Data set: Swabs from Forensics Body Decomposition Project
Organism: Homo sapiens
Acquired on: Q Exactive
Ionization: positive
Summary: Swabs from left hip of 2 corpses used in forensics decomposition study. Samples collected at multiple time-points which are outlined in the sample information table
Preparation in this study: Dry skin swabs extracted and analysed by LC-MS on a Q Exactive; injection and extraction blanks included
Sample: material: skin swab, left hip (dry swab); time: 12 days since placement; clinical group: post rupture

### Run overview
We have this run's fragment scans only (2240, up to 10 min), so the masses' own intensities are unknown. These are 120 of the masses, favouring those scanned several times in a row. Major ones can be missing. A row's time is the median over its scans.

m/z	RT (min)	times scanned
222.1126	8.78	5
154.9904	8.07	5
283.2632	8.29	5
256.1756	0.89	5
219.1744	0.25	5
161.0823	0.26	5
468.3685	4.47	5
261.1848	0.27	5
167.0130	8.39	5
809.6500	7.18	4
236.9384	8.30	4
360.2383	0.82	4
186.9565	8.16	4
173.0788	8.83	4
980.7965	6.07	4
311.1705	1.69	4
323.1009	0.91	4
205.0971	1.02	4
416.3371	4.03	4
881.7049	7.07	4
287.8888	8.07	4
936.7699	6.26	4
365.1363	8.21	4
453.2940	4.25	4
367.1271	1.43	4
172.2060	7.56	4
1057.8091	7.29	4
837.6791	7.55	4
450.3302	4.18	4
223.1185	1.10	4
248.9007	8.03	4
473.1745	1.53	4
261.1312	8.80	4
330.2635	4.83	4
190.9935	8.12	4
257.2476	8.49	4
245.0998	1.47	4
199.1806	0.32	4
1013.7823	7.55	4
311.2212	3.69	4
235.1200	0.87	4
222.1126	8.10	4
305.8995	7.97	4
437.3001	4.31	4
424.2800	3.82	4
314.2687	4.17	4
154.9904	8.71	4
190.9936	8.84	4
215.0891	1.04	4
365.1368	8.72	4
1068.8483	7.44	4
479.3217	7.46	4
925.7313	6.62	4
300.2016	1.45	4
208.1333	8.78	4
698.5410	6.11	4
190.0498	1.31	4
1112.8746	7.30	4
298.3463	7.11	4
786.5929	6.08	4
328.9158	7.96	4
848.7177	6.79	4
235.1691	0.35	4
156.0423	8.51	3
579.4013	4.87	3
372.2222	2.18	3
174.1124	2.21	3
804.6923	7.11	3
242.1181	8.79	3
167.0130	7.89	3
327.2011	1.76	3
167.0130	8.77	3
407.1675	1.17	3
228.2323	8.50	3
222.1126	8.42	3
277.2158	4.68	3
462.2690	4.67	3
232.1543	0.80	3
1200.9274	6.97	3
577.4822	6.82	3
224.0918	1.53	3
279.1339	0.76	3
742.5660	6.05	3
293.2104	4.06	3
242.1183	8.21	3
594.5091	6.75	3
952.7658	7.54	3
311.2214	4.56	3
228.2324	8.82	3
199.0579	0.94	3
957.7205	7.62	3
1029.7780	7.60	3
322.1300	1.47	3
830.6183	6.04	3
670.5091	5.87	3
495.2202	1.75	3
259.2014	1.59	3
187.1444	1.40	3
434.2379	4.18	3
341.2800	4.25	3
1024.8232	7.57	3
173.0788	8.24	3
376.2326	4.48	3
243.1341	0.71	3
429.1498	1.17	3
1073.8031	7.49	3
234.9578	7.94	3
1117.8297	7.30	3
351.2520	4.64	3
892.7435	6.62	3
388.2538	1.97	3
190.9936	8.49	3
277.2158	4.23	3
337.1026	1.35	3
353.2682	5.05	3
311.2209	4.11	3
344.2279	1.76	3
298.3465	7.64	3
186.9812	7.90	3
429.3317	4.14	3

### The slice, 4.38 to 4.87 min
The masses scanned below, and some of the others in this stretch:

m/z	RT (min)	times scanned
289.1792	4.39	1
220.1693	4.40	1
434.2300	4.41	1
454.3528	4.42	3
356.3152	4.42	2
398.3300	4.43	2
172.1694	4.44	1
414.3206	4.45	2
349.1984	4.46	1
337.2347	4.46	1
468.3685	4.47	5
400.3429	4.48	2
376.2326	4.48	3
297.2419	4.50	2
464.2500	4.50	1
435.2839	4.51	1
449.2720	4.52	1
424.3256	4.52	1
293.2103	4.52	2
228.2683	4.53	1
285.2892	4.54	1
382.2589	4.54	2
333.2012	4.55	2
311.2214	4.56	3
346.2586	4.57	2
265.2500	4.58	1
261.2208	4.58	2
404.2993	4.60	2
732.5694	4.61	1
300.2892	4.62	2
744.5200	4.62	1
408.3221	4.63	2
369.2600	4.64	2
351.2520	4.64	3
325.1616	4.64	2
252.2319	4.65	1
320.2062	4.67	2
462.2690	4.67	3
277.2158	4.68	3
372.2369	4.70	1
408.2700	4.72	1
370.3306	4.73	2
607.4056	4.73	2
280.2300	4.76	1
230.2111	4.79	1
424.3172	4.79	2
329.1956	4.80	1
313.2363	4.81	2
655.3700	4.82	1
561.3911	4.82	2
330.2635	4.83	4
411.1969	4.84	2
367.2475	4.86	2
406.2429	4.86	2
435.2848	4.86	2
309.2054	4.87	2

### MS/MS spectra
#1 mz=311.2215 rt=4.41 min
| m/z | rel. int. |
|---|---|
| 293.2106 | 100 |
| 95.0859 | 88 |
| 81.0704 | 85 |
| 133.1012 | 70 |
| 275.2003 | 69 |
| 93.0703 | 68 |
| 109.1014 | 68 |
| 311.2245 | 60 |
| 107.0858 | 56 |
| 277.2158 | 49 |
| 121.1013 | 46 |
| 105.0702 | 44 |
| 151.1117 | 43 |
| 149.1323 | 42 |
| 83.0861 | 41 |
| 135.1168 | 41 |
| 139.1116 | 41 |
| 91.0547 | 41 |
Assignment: The ion is C18H31O4+. Class: Fatty Acyls.
Assigned peaks: 81.0704 C6H9+; 83.0861 C6H11+; 91.0547 C7H7+; 93.0703 C7H9+; 95.0859 C7H11+; 105.0702 C8H9+; 107.0858 C8H11+; 109.1014 C8H13+; 121.1013 C9H13+; 135.1168 C10H15+; 139.1116 C9H15O+; 149.1323 C11H17+; 151.1117 C10H15O+; 275.2003 C18H27O2+; 293.2106 C18H29O3+; 311.2245 C18H31O4+ (precursor)

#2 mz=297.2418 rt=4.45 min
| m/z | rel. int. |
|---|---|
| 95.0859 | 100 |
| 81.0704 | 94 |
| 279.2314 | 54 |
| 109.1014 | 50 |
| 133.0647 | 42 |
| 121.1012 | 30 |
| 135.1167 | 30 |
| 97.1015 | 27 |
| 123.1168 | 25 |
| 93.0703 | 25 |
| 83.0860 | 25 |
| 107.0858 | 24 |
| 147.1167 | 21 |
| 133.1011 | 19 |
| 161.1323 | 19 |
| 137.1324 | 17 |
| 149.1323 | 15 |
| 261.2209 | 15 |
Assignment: The ion is C18H33O3+.
Assigned peaks: 81.0704 C6H9+; 83.0860 C6H11+; 93.0703 C7H9+; 95.0859 C7H11+; 97.1015 C7H13+; 107.0858 C8H11+; 109.1014 C8H13+; 121.1012 C9H13+; 123.1168 C9H15+; 133.0647 C9H9O+; 135.1167 C10H15+; 137.1324 C10H17+; 147.1167 C11H15+; 149.1323 C11H17+; 161.1323 C12H17+; 261.2209 C18H29O+; 279.2314 C18H31O2+

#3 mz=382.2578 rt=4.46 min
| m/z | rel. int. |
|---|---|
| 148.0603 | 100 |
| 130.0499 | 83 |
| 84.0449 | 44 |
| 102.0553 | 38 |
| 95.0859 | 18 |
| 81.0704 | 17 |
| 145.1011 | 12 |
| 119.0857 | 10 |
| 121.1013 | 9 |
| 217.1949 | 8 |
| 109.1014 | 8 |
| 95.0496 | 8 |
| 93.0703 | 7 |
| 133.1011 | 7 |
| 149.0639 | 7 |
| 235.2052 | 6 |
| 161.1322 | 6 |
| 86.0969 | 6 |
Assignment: Likely formula C21H35NO5 ([M+H]+, ion C21H36NO5+). Class: Carboxylic acids and derivatives.
Assigned peaks: 81.0704 C6H9+; 84.0449 C4H6NO+; 86.0969 C5H12N+; 93.0703 C7H9+; 95.0496 C6H7O+; 95.0859 C7H11+; 102.0553 C4H8NO2+; 109.1014 C8H13+; 119.0857 C9H11+; 121.1013 C9H13+; 130.0499 C5H8NO3+; 145.1011 C11H13+; 148.0603 C5H10NO4+; 161.1322 C12H17+; 217.1949 C16H25+; 235.2052 C16H27O+

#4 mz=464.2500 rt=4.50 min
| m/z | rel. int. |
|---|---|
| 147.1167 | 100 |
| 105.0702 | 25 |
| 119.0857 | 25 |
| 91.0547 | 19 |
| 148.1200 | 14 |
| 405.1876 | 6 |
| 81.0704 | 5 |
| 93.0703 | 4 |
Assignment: Likely formula C21H34O10 ([M+NH4]+, ion C21H38NO10+). Class: Carboxylic acids and derivatives.
Assigned peaks: 81.0704 C6H9+; 91.0547 C7H7+; 93.0703 C7H9+; 105.0702 C8H9+; 119.0857 C9H11+; 147.1167 C11H15+

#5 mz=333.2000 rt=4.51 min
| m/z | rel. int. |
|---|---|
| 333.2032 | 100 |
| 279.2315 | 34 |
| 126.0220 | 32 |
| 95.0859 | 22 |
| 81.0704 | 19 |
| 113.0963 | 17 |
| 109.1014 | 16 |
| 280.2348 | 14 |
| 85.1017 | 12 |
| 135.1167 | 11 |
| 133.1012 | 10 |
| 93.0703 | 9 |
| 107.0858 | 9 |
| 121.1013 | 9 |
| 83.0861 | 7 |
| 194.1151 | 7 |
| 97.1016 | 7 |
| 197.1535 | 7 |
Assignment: Low-mass fragments fit 135.1167 C10H15+, 121.1013 C9H13+, 109.1014 C8H13+, 107.0858 C8H11+, 97.1016 C7H13+, 95.0859 C7H11+, 93.0703 C7H9+, 85.1017 C6H13+, 83.0861 C6H11+, 81.0704 C6H9+.

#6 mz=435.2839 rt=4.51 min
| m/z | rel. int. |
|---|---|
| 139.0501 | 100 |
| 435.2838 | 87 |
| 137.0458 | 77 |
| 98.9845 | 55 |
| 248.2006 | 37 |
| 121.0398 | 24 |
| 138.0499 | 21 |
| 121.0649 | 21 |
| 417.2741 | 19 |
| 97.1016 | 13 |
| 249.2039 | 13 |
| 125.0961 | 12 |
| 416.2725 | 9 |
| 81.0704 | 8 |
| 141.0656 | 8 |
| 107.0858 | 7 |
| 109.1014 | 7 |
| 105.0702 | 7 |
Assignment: Neutral losses: H2O to 417.2741. Low-mass fragments fit 141.0656 C6H9N2O2+, 139.0501 C6H7N2O2+, 109.1014 C8H13+, 107.0858 C8H11+, 105.0702 C8H9+, 97.1016 C7H13+, 81.0704 C6H9+.

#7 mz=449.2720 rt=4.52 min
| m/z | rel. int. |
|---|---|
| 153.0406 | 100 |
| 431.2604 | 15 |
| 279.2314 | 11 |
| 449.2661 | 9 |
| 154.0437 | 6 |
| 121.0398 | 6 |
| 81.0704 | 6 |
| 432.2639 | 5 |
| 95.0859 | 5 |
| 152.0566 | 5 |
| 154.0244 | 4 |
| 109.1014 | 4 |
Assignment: Low-mass fragments fit 95.0859 C7H11+, 81.0704 C6H9+.

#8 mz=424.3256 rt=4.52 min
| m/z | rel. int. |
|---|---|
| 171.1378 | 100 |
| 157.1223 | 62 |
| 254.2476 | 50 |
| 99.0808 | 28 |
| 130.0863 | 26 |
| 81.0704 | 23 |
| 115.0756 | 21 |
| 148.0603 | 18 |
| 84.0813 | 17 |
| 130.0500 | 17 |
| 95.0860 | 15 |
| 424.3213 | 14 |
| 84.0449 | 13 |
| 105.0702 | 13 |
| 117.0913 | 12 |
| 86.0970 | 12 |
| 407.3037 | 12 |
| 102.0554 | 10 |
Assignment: Ion formula probably C21H46NO7+.
Assigned peaks: 81.0704 C6H9+; 95.0860 C7H11+; 99.0808 C6H11O+; 105.0702 C8H9+; 115.0756 C6H11O2+; 117.0913 C6H13O2+; 157.1223 C9H17O2+; 171.1378 C10H19O2+; 407.3037 C21H43O7+

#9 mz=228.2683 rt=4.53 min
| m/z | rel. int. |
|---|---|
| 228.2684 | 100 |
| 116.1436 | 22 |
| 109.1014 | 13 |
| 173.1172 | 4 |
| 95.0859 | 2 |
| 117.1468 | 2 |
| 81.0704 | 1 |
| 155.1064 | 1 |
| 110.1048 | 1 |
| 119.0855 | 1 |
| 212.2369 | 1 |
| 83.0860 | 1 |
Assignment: The ion is C15H34N+. Class: Organonitrogen compounds.
Assigned peaks: 83.0860 C6H11+; 116.1436 C7H18N+; 212.2369 C14H30N+; 228.2684 C15H34N+ (precursor)

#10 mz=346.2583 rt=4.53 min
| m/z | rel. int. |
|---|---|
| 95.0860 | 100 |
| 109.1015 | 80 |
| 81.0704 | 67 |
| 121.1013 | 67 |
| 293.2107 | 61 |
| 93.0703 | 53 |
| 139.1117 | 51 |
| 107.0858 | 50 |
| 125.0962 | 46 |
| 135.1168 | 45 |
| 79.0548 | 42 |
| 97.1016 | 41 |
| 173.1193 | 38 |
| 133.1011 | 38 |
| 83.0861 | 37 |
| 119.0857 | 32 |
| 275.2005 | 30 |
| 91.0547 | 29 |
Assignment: The ion is C18H36NO5+.
Assigned peaks: 79.0548 C6H7+; 81.0704 C6H9+; 83.0861 C6H11+; 91.0547 C7H7+; 93.0703 C7H9+; 95.0860 C7H11+; 97.1016 C7H13+; 107.0858 C8H11+; 109.1015 C8H13+; 119.0857 C9H11+; 121.1013 C9H13+; 125.0962 C8H13O+; 135.1168 C10H15+; 139.1117 C9H15O+; 173.1193 C12H15N+•; 275.2005 C18H27O2+; 293.2107 C18H29O3+

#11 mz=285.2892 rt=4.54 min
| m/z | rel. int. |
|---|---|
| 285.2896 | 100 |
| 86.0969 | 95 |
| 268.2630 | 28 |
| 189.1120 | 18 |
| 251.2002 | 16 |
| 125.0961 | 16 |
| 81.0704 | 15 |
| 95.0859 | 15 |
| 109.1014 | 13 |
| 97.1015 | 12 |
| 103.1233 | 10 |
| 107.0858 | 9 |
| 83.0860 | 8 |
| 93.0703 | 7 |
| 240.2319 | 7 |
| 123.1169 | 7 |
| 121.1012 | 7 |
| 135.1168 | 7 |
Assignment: Likely formula C17H36N2O ([M+H]+, ion C17H37N2O+).
Assigned peaks: 81.0704 C6H9+; 83.0860 C6H11+; 86.0969 C5H12N+; 93.0703 C7H9+; 95.0859 C7H11+; 97.1015 C7H13+; 103.1233 C5H15N2+; 107.0858 C8H11+; 109.1014 C8H13+; 121.1012 C9H13+; 123.1169 C9H15+; 125.0961 C8H13O+; 135.1168 C10H15+; 240.2319 C15H30NO+; 268.2630 C17H34NO+; 285.2896 C17H37N2O+ (precursor)
Structure candidates for C17H36N2O [M+H]+, most likely first: 13% N-(5-aminopentyl)dodecanamide, CCCCCCCCCCCC(=O)NCCCCCN (in silico); 4% 7-amino-N-decylheptanamide, CCCCCCCCCCNC(=O)CCCCCCN; 4% N-(3-aminopropyl)tetradecanamide, CCCCCCCCCCCCCC(=O)NCCCN; 79% not listed

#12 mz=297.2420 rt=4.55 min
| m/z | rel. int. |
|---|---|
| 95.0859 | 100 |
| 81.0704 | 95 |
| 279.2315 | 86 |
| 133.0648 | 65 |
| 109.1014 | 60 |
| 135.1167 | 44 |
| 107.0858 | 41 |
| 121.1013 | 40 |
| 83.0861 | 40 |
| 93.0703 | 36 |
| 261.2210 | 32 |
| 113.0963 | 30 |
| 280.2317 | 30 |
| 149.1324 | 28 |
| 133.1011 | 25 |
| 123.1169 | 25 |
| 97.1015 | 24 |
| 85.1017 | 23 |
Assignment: The ion is C18H33O3+.
Assigned peaks: 81.0704 C6H9+; 83.0861 C6H11+; 85.1017 C6H13+; 93.0703 C7H9+; 95.0859 C7H11+; 97.1015 C7H13+; 107.0858 C8H11+; 109.1014 C8H13+; 113.0963 C7H13O+; 121.1013 C9H13+; 123.1169 C9H15+; 133.0648 C9H9O+; 135.1167 C10H15+; 149.1324 C11H17+; 261.2210 C18H29O+; 279.2315 C18H31O2+

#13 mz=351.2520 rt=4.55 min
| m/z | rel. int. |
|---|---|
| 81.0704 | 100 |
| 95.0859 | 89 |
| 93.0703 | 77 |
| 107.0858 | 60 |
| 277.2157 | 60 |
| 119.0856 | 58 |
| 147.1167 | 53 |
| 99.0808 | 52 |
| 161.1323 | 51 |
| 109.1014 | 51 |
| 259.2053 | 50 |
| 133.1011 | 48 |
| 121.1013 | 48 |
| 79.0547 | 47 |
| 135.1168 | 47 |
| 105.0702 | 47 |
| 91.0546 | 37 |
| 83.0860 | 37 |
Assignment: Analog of FA 18:3;O; mass difference +56.0262, +C3H4O. (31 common, 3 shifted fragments) That gives C21H34O4 ([M+H]+). The scaffold is a hypothesis.
Assigned peaks: 79.0547 C6H7+; 81.0704 C6H9+; 83.0860 C6H11+; 91.0546 C7H7+; 93.0703 C7H9+; 95.0859 C7H11+; 99.0808 C6H11O+; 105.0702 C8H9+; 107.0858 C8H11+; 109.1014 C8H13+; 119.0856 C9H11+; 121.1013 C9H13+; 135.1168 C10H15+; 147.1167 C11H15+; 161.1323 C12H17+; 277.2157 C18H29O2+

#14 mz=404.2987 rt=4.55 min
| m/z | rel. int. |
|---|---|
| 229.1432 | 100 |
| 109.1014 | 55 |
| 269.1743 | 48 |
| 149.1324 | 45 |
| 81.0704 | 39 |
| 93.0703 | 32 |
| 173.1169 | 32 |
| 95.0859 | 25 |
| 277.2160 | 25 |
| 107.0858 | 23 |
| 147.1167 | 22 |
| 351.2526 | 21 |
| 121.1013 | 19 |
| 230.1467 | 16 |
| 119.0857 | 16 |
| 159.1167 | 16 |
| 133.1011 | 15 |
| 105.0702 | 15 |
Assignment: Likely formula C21H38O6 ([M+NH4]+, ion C21H42NO6+).
Assigned peaks: 81.0704 C6H9+; 93.0703 C7H9+; 95.0859 C7H11+; 105.0702 C8H9+; 107.0858 C8H11+; 109.1014 C8H13+; 119.0857 C9H11+; 121.1013 C9H13+; 147.1167 C11H15+; 149.1324 C11H17+; 159.1167 C12H15+; 173.1169 C9H17O3+; 229.1432 C12H21O4+; 277.2160 C18H29O2+; 351.2526 C21H35O4+

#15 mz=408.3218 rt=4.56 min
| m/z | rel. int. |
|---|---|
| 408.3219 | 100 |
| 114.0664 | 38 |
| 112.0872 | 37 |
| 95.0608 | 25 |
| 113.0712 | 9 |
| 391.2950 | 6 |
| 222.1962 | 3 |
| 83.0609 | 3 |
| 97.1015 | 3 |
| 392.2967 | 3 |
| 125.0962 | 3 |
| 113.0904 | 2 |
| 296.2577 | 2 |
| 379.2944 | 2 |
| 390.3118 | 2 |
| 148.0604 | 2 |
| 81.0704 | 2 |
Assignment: Likely formula C23H41N3O3 ([M+H]+, ion C23H42N3O3+).
Assigned peaks: 81.0704 C6H9+; 83.0609 C4H7N2+; 95.0608 C5H7N2+; 97.1015 C7H13+; 112.0872 C5H10N3+; 113.0712 C5H9N2O+; 114.0664 C4H8N3O+; 125.0962 C8H13O+; 222.1962 C13H24N3+; 296.2577 C18H34NO2+; 379.2944 C22H39N2O3+; 390.3118 C23H40N3O2+; 391.2950 C23H39N2O3+; 408.3219 C23H42N3O3+ (precursor)
Structure candidates for C23H41N3O3 [M+H]+, most likely first: 17% CCCCCCCCCCCCCCCCC(=O)NC(Cc1ncc[nH]1)C(=O)O; 6% 2-(heptadecanoylamino)-3-(1H-imidazol-5-yl)propanoic acid, CCCCCCCCCCCCCCCCC(=O)NC(Cc1cnc[nH]1)C(=O)O (in silico); 77% not listed

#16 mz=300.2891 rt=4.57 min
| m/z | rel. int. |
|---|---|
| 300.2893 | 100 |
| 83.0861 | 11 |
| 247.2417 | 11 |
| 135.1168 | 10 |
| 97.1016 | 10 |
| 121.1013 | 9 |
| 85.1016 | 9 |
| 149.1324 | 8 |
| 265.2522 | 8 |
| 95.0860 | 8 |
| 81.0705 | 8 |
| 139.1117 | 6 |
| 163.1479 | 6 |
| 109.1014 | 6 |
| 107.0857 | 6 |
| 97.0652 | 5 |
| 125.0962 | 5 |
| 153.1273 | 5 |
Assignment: The ion is C18H38NO2+.
Assigned peaks: 81.0705 C6H9+; 83.0861 C6H11+; 85.1016 C6H13+; 95.0860 C7H11+; 97.0652 C6H9O+; 97.1016 C7H13+; 107.0857 C8H11+; 109.1014 C8H13+; 121.1013 C9H13+; 125.0962 C8H13O+; 135.1168 C10H15+; 139.1117 C9H15O+; 149.1324 C11H17+; 153.1273 C10H17O+; 163.1479 C12H19+; 247.2417 C18H31+; 265.2522 C18H33O+; 300.2893 C18H38NO2+ (precursor)

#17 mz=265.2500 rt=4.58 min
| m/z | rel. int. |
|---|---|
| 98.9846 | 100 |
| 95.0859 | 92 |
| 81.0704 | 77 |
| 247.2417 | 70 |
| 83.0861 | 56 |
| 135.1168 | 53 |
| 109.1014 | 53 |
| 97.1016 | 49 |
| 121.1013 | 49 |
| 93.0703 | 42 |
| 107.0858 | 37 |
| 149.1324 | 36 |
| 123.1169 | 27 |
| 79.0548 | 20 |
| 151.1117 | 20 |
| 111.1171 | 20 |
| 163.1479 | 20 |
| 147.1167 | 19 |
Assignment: Tentative formulas, best first: C16H34NaO+ 0.17.

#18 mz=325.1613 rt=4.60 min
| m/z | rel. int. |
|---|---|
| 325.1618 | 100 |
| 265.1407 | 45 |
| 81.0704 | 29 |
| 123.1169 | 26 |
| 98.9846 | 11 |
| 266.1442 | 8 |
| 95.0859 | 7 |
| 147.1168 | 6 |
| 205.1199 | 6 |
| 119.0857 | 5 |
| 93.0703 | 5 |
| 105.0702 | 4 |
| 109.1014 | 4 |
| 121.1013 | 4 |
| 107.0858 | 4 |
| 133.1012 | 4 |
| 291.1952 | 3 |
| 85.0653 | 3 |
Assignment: Likely formula C15H26O6 ([M+Na]+, ion C15H26NaO6+).
Assigned peaks: 81.0704 C6H9+; 85.0653 C5H9O+; 93.0703 C7H9+; 95.0859 C7H11+; 105.0702 C8H9+; 107.0858 C8H11+; 109.1014 C8H13+; 119.0857 C9H11+; 121.1013 C9H13+; 123.1169 C9H15+; 147.1168 C11H15+; 205.1199 C11H18NaO2+; 265.1407 C13H22NaO4+; 325.1618 C15H26NaO6+ (precursor)
Structure candidates for C15H26O6 [M+Na]+, most likely first: 5% (3,6-diacetyloxy-2,4-dimethylheptyl) acetate, CC(=O)OCC(C)C(OC(C)=O)C(C)CC(C)OC(C)=O; 4% [(3R,4S,6R)-4,6-diacetyloxy-7-methyloctan-3-yl] acetate, CCC(OC(C)=O)C(CC(OC(C)=O)C(C)C)OC(C)=O; 3% CCCCCC(OC(C)=O)C(CCOC(C)=O)OC(C)=O (in silico); 88% not listed

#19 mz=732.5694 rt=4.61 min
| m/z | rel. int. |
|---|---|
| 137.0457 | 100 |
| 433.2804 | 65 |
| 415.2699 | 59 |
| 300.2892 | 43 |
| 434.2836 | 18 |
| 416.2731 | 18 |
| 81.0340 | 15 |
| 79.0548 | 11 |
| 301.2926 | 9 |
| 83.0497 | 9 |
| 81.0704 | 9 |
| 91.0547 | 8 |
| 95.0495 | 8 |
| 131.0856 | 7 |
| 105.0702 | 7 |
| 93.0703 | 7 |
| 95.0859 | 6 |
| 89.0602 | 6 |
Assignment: Low-mass fragments fit 131.0856 C10H11+, 105.0702 C8H9+, 95.0859 C7H11+, 95.0495 C6H7O+, 93.0703 C7H9+, 91.0547 C7H7+, 89.0602 C4H9O2+, 83.0497 C5H7O+, 81.0704 C6H9+, 81.0340 C5H5O+, 79.0548 C6H7+.

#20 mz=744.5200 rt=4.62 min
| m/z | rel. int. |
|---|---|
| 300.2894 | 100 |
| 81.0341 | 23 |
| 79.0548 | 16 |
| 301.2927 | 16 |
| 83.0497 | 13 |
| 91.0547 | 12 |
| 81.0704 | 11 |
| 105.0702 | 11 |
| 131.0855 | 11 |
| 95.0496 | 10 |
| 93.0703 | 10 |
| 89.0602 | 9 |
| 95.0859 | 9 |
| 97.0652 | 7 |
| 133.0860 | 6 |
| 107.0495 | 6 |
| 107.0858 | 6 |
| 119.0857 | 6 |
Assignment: Low-mass fragments fit 131.0855 C10H11+, 119.0857 C9H11+, 107.0858 C8H11+, 105.0702 C8H9+, 97.0652 C6H9O+, 95.0859 C7H11+, 95.0496 C6H7O+, 93.0703 C7H9+, 91.0547 C7H7+, 89.0602 C4H9O2+, 83.0497 C5H7O+, 81.0704 C6H9+, 81.0341 C5H5O+, 79.0548 C6H7+. Tentative formulas, best first: C47H70NO6+ 0.10.

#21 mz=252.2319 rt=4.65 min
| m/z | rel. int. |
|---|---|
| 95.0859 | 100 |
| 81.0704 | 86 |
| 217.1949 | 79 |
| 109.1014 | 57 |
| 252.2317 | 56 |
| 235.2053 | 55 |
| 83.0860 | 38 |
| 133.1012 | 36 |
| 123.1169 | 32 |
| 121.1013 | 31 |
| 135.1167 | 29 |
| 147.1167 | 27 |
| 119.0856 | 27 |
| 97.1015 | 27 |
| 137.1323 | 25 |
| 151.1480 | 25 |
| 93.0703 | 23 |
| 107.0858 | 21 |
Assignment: A weak lead: FA 16:2 amide, C16H29NO, [M+H]+.
Assigned peaks: 81.0704 C6H9+; 83.0860 C6H11+; 93.0703 C7H9+; 95.0859 C7H11+; 97.1015 C7H13+; 107.0858 C8H11+; 109.1014 C8H13+; 119.0856 C9H11+; 121.1013 C9H13+; 123.1169 C9H15+; 135.1167 C10H15+; 137.1323 C10H17+; 151.1480 C11H19+; 217.1949 C16H25+; 235.2053 C16H27O+; 252.2317 C16H30NO+ (precursor)

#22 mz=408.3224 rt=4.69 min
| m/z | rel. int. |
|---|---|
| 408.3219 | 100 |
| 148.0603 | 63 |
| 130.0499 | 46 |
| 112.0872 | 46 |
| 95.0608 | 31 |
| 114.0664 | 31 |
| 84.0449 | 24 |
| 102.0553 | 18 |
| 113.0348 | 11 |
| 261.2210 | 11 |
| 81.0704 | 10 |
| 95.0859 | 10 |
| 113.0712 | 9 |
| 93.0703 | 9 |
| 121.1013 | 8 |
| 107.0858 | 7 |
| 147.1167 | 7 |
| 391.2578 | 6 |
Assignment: Ion formula probably C23H42N3O3+. A better scan would help confirm this.
Assigned peaks: 81.0704 C6H9+; 84.0449 C4H6NO+; 93.0703 C7H9+; 95.0608 C5H7N2+; 95.0859 C7H11+; 102.0553 C4H8NO2+; 107.0858 C8H11+; 112.0872 C5H10N3+; 113.0348 C4H5N2O2+; 113.0712 C5H9N2O+; 114.0664 C4H8N3O+; 121.1013 C9H13+; 130.0499 C5H8NO3+; 147.1167 C11H15+; 261.2210 C18H29O+; 408.3219 C23H42N3O3+ (precursor)
Structure candidates for C23H41N3O3 [M+H]+, most likely first: 12% CCCCCCCCCCCCCCCCC(=O)NC(Cc1ncc[nH]1)C(=O)O; 4% 2-(heptadecanoylamino)-3-(1H-imidazol-5-yl)propanoic acid, CCCCCCCCCCCCCCCCC(=O)NC(Cc1cnc[nH]1)C(=O)O (in silico); 84% not listed

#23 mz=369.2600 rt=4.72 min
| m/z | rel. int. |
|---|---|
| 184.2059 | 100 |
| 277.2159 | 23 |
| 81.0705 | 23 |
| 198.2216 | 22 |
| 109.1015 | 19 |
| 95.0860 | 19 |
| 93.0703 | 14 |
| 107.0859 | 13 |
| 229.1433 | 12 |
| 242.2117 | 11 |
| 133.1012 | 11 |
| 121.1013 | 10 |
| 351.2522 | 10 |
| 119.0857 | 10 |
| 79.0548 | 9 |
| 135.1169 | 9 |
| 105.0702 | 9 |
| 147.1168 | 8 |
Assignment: Ion formula probably C21H37O5+.
Assigned peaks: 79.0548 C6H7+; 81.0705 C6H9+; 93.0703 C7H9+; 95.0860 C7H11+; 105.0702 C8H9+; 107.0859 C8H11+; 109.1015 C8H13+; 119.0857 C9H11+; 121.1013 C9H13+; 135.1169 C10H15+; 147.1168 C11H15+; 229.1433 C12H21O4+; 277.2159 C18H29O2+; 351.2522 C21H35O4+

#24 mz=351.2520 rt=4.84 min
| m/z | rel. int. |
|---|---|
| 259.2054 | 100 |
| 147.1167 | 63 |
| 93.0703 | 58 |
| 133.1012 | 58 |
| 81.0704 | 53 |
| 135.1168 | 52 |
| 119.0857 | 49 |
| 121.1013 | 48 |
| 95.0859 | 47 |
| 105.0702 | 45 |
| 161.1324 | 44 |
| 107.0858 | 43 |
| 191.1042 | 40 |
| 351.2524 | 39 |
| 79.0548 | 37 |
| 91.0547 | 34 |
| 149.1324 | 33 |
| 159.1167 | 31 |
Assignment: This mass peaks at the same time as that of scan 14, and together they fit one molecule, C21H38O6, as [M+NH4]+ there and [M+H-2H2O]+ here. That would make the ion C21H35O4+.
Assigned peaks: 79.0548 C6H7+; 81.0704 C6H9+; 91.0547 C7H7+; 93.0703 C7H9+; 95.0859 C7H11+; 105.0702 C8H9+; 107.0858 C8H11+; 119.0857 C9H11+; 121.1013 C9H13+; 135.1168 C10H15+; 147.1167 C11H15+; 149.1324 C11H17+; 159.1167 C12H15+; 161.1324 C12H17+; 259.2054 C18H27O+; 351.2524 C21H35O4+ (precursor)

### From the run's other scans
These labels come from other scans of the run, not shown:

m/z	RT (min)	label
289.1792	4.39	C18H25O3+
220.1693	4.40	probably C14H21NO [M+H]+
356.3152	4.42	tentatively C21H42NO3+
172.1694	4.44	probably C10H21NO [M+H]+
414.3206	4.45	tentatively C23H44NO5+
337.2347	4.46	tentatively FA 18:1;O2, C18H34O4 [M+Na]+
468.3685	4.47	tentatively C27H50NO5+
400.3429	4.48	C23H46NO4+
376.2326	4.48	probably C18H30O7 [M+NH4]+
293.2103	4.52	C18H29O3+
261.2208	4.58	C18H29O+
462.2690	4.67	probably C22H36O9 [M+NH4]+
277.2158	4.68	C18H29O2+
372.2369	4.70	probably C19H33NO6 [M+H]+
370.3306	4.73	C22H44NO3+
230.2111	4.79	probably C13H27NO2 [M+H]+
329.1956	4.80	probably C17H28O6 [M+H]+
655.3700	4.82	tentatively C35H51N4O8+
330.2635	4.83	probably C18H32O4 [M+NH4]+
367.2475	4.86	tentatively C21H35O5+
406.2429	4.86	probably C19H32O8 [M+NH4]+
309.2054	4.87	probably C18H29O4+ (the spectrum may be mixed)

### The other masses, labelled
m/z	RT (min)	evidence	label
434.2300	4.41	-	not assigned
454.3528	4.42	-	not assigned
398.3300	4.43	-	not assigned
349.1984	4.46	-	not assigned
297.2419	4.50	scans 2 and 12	C18H33O3+
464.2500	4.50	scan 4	probably C21H34O10 [M+NH4]+
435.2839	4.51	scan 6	not assigned
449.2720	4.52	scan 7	not assigned
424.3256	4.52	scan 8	tentatively C21H46NO7+
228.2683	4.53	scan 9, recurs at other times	C15H34N+ (perhaps background, or a peak's tail)
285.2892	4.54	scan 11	probably C17H36N2O [M+H]+
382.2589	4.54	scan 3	probably C21H35NO5 [M+H]+
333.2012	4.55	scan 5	not assigned
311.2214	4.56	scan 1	C18H31O4+
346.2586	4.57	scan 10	C18H36NO5+
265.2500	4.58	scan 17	not assigned
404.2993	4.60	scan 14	probably C21H38O6 [M+NH4]+
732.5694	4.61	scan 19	not assigned
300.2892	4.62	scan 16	C18H38NO2+
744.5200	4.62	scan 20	not assigned
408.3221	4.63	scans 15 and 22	probably C23H41N3O3 [M+H]+
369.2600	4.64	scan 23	tentatively C21H37O5+
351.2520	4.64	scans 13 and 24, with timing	probably [M+H-2H2O]+ of the molecule that gives 404.2993 (C21H38O6)
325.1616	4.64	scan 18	probably C15H26O6 [M+Na]+
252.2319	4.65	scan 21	tentatively FA 16:2 amide, C16H29NO [M+H]+
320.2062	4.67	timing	probably [M+NH4]+ of the molecule that gives 325.1616 (C15H26O6)
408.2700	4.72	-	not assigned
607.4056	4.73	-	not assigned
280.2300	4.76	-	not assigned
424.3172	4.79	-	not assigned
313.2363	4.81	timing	probably [M+H]+ of the molecule that gives 330.2635 (C18H32O4)
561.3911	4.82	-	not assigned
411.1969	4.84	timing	probably [M+Na]+ of the molecule that gives 406.2429 (C19H32O8)
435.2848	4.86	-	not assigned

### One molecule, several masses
- At 4.60 min, 2 masses probably come from one molecule, C21H38O6: 404.2993 [M+NH4]+ and 351.2520 [M+H-2H2O]+.
- At 4.64 min, 2 masses probably come from one molecule, C15H26O6: 325.1616 [M+Na]+ and 320.2062 [M+NH4]+.
- At 4.83 min, 2 masses probably come from one molecule, C18H32O4: 330.2635 [M+NH4]+ and 313.2363 [M+H]+.
- At 4.86 min, 2 masses probably come from one molecule, C19H32O8: 406.2429 [M+NH4]+ and 411.1969 [M+Na]+.